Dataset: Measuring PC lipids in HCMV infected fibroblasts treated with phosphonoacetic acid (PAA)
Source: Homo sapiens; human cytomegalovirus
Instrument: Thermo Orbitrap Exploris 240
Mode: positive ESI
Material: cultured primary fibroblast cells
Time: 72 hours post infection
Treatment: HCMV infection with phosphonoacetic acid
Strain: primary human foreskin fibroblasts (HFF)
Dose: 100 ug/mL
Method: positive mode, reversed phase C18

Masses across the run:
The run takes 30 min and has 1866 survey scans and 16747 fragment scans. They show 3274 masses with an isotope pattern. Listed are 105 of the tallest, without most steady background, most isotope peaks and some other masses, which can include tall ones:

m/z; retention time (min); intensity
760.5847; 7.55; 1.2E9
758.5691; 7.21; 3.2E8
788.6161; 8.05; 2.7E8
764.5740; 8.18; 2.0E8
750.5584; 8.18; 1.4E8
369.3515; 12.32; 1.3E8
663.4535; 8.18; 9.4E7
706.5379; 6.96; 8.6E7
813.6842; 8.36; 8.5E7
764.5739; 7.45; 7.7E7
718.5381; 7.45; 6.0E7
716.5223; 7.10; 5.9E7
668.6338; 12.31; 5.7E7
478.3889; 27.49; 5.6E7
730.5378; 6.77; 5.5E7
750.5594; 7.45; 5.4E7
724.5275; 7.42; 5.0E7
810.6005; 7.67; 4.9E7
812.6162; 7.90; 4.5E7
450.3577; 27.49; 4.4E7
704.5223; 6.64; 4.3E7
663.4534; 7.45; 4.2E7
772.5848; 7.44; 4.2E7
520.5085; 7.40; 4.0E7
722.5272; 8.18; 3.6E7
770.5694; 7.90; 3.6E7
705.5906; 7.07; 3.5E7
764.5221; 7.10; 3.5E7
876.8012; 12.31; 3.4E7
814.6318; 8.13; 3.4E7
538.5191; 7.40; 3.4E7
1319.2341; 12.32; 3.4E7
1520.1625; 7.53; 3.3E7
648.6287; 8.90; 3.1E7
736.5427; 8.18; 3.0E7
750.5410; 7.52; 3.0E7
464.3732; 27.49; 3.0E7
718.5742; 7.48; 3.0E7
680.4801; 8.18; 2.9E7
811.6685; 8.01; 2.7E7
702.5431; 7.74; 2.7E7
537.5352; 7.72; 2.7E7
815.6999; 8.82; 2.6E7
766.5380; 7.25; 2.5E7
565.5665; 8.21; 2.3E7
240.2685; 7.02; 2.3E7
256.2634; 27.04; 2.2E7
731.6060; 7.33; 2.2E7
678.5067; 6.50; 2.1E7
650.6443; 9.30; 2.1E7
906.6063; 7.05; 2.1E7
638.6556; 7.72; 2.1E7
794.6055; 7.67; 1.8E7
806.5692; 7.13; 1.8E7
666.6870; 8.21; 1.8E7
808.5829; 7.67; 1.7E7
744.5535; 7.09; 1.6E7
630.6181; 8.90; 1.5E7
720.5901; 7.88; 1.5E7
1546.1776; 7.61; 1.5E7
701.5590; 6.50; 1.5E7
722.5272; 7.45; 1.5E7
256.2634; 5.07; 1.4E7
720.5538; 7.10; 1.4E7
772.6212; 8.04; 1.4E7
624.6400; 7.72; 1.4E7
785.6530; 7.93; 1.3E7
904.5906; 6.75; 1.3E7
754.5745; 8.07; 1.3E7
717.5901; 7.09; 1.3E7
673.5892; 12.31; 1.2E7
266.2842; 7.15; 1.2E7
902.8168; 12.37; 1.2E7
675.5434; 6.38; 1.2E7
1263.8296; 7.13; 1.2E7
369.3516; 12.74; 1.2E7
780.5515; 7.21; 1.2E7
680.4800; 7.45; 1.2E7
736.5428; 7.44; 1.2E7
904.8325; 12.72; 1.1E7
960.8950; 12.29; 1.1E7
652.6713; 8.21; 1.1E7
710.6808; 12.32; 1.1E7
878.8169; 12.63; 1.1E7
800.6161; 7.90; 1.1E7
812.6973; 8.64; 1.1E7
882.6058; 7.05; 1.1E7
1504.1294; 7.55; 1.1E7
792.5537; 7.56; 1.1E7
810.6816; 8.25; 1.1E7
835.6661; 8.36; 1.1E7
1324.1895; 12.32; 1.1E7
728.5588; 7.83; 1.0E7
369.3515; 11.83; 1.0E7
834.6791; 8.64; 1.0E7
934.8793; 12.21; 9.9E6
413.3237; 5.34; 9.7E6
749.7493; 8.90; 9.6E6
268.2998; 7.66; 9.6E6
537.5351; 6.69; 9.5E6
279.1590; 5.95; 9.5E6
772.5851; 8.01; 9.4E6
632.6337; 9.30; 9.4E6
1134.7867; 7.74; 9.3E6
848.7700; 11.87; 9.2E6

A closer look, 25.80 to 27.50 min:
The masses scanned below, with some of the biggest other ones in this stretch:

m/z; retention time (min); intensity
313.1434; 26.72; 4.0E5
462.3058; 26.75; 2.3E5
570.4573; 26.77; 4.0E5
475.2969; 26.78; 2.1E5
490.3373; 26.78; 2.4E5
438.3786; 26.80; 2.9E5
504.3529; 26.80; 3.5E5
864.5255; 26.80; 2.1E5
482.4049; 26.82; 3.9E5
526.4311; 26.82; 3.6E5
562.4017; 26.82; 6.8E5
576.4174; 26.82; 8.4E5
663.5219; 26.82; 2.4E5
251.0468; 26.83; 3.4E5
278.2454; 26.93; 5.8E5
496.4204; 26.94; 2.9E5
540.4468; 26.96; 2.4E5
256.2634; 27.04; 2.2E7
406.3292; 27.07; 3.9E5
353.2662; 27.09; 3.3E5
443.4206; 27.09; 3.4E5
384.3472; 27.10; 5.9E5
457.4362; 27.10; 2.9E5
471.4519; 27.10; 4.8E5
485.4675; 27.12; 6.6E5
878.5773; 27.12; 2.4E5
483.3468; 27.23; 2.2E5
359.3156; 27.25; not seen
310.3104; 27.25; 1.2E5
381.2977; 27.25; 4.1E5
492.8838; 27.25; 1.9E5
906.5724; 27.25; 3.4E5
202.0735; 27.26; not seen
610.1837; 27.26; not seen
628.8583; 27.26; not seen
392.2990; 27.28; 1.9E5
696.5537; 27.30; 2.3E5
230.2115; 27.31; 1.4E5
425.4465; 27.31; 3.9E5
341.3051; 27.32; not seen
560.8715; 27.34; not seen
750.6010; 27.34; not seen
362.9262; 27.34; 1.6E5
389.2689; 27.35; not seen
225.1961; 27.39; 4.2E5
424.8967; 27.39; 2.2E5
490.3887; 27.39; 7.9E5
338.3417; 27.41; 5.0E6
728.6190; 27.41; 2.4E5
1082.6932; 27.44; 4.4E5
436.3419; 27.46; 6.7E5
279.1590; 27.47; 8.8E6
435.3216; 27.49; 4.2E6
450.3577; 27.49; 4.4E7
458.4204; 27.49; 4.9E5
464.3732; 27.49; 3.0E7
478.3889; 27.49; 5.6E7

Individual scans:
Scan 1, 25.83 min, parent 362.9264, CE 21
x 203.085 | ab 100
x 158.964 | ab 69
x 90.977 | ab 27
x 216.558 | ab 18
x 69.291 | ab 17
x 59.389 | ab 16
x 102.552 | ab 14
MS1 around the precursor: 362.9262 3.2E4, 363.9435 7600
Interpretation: Likely salt cluster ion.

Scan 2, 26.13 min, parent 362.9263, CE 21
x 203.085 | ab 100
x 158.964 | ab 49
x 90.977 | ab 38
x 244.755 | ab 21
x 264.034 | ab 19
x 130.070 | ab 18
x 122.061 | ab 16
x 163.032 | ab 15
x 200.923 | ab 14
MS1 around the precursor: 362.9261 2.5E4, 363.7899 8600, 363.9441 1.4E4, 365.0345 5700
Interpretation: Likely salt cluster ion.

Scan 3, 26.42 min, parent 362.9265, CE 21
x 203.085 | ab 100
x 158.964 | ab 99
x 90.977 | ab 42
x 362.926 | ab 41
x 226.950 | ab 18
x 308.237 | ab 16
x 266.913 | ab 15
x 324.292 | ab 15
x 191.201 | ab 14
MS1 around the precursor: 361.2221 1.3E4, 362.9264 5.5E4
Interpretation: Likely salt cluster ion.

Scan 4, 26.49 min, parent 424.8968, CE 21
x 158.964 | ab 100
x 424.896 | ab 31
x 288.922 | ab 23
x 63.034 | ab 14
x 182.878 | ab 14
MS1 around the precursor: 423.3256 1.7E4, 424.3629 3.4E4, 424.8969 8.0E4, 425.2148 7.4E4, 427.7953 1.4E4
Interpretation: Likely inorganic or metal-containing ion. The spectrum may be mixed.

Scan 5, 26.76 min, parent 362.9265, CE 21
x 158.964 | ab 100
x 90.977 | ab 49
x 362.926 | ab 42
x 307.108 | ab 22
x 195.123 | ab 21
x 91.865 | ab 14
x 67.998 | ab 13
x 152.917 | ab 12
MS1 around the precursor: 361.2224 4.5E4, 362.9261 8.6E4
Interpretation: Likely salt cluster ion.

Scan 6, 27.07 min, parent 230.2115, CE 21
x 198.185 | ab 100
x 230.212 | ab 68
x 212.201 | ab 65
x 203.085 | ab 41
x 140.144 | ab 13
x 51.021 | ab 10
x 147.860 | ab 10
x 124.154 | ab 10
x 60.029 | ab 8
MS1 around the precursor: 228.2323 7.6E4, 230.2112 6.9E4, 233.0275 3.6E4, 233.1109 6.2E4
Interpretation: Best ion formula, uncertain: C13H28NO2+.
Fragment ions: 230.212: C13H28NO2+ (precursor); 212.201: C13H26NO+ (loss of H2O); 198.185: C12H24NO+ (loss of CH4O); 140.144: C9H18N+ (loss of C4H10O2)

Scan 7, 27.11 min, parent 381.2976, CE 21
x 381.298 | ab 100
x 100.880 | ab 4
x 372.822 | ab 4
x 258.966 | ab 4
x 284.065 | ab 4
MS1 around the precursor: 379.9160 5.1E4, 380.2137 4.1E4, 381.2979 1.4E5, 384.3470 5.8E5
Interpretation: Composition C21H42NaO4+; not identified further. Another ion of the same compound would help confirm this.

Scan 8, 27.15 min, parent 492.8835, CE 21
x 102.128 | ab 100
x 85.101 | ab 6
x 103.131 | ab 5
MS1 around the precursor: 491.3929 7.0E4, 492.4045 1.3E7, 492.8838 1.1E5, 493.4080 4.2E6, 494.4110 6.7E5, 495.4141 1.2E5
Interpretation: No confident formula. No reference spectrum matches. The spectrum may be mixed.

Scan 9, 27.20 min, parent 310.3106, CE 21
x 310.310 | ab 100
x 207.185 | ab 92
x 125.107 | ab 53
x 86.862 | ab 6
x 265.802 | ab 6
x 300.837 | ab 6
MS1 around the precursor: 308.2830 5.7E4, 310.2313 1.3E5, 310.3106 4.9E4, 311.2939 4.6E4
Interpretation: Best ion formula, uncertain: C20H40NO+. The spectrum may be mixed.

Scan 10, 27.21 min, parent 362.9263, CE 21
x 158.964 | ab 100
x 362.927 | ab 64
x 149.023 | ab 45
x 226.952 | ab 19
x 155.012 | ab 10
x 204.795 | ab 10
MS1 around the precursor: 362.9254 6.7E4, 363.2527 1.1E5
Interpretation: Likely salt cluster ion. The spectrum may be mixed.

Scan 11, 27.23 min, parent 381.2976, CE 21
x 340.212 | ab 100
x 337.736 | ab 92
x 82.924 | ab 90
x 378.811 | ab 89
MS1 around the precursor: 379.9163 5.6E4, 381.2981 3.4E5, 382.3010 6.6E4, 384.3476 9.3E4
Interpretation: Composition C21H42NaO4+; not identified further. Another ion of the same compound would help confirm this. Some main peaks are unassigned, so the spectrum may be mixed.

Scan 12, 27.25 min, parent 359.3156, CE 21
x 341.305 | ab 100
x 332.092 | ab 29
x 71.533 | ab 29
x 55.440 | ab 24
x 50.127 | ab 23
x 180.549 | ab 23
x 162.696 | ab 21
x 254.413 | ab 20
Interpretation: Composition C21H43O4+; not identified further. A better scan would help confirm this. Some main peaks are unassigned, so the spectrum may be mixed.

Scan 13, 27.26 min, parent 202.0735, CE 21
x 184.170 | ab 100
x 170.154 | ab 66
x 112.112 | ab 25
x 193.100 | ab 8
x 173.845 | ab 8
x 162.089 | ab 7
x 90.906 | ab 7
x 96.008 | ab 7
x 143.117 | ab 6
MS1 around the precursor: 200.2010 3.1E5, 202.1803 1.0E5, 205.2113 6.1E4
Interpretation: No confident formula. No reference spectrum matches.

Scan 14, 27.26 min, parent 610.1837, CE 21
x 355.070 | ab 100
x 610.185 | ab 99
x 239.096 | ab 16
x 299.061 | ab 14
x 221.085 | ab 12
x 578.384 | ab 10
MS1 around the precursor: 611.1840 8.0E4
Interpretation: Likely siloxane background ion. A better scan would help confirm this.

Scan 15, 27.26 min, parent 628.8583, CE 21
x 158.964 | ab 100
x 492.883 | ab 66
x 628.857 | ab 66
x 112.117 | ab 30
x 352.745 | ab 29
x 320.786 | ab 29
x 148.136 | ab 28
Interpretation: Likely inorganic or metal-containing ion.

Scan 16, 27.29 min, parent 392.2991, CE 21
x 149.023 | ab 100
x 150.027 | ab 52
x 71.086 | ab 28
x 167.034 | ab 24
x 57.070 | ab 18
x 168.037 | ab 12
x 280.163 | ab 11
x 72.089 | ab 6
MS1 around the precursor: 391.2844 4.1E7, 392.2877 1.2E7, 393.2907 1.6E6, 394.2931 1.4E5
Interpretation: No confident formula. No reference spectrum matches. The spectrum may be mixed.

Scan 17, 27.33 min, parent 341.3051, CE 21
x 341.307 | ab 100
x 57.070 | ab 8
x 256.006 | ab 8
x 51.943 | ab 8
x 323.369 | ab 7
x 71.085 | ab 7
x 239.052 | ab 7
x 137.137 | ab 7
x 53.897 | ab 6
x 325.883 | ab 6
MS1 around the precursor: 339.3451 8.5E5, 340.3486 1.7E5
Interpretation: C21H41O3+; most likely C21H40O3 as [M+H]+. No structure assigned.

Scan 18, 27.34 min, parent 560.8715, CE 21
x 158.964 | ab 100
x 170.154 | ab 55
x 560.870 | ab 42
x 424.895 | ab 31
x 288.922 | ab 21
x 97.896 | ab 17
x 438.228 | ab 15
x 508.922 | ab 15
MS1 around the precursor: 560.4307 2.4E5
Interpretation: Likely inorganic or metal-containing ion.

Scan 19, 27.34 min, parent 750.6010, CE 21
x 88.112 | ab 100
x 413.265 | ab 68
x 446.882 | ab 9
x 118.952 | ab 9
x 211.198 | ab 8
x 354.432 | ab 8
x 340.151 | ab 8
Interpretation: Candidate ion formulas, none certain: C41H85NO8P+ 0.81. If right, neutral C41H84NO8P, [M+H]+. If C41H85NO8P+: assigned product ions: 413.265 C19H42O7P+, 340.151 C13H27NO7P+, 118.952 C2O4P+, 88.112 C5H14N+. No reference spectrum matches.

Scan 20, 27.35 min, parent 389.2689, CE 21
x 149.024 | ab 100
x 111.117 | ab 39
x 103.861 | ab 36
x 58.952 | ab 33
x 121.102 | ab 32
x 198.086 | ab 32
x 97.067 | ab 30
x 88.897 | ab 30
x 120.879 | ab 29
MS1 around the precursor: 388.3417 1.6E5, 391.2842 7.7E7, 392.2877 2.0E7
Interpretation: Best ion formula, uncertain: C24H37O4+.

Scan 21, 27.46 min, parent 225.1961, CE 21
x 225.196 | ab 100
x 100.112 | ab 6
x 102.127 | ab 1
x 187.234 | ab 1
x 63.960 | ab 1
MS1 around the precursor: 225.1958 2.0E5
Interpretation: C13H25N2O+; most likely C13H24N2O as [M+H]+. No structure assigned.
Chance of each structure for C13H24N2O [M+H]+: Dicyclohexylurea, O=C(NC1CCCCC1)NC1CCCCC1: 0.36; other: 0.64
Fragment ions: 225.196: C13H25N2O+ (precursor); 102.127: C6H16N+; 100.112: C6H14N+

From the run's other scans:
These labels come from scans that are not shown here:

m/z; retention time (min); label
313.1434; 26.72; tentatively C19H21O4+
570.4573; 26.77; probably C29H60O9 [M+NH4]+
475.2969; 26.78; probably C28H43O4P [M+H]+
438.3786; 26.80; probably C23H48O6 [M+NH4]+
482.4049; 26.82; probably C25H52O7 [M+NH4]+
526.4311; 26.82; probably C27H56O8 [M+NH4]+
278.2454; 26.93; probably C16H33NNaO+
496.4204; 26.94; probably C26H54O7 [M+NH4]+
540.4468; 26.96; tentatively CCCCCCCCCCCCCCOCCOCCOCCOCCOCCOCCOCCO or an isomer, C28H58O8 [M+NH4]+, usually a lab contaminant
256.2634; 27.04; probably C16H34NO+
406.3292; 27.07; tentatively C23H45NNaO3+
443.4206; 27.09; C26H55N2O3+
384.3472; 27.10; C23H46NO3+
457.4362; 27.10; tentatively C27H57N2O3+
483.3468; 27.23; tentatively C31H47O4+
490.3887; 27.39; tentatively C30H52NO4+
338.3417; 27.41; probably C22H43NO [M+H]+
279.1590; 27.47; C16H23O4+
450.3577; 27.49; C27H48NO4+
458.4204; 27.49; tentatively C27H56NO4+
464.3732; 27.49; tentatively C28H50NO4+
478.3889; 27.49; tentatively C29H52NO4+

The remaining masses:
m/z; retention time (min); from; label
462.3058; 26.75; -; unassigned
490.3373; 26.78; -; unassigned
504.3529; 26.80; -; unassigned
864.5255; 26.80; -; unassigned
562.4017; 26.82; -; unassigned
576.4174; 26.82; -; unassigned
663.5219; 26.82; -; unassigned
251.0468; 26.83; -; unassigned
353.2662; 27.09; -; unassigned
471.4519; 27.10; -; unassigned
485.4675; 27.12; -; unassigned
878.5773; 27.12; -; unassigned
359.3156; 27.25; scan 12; probably C21H43O4+ (the spectrum may be mixed) (not in the survey scan, so doubtful)
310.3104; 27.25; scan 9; tentatively C20H40NO+ (the spectrum may be mixed)
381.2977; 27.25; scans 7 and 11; probably C21H42NaO4+
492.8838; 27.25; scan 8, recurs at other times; unassigned (perhaps background, or a peak's tail)
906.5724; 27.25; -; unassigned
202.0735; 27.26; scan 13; unassigned
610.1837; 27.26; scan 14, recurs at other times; probably a siloxane background ion (not in the survey scan, so doubtful) (perhaps background, or a peak's tail)
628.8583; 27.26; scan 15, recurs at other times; probably an inorganic or metal-containing ion (not in the survey scan, so doubtful) (perhaps background, or a peak's tail)
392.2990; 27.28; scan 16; unassigned
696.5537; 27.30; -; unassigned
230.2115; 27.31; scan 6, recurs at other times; tentatively C13H28NO2+ (perhaps background, or a peak's tail)
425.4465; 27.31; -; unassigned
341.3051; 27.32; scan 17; probably C21H40O3 [M+H]+ (not in the survey scan, so doubtful)
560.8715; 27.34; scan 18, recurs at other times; probably an inorganic or metal-containing ion (not in the survey scan, so doubtful) (perhaps background, or a peak's tail)
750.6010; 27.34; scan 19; unassigned
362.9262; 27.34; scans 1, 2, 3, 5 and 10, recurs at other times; probably a salt cluster ion (perhaps background, or a peak's tail)
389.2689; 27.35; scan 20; tentatively C24H37O4+ (not in the survey scan, so doubtful)
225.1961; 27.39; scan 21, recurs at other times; probably C13H24N2O [M+H]+ (perhaps background, or a peak's tail)
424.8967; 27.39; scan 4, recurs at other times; probably an inorganic or metal-containing ion (perhaps background, or a peak's tail)
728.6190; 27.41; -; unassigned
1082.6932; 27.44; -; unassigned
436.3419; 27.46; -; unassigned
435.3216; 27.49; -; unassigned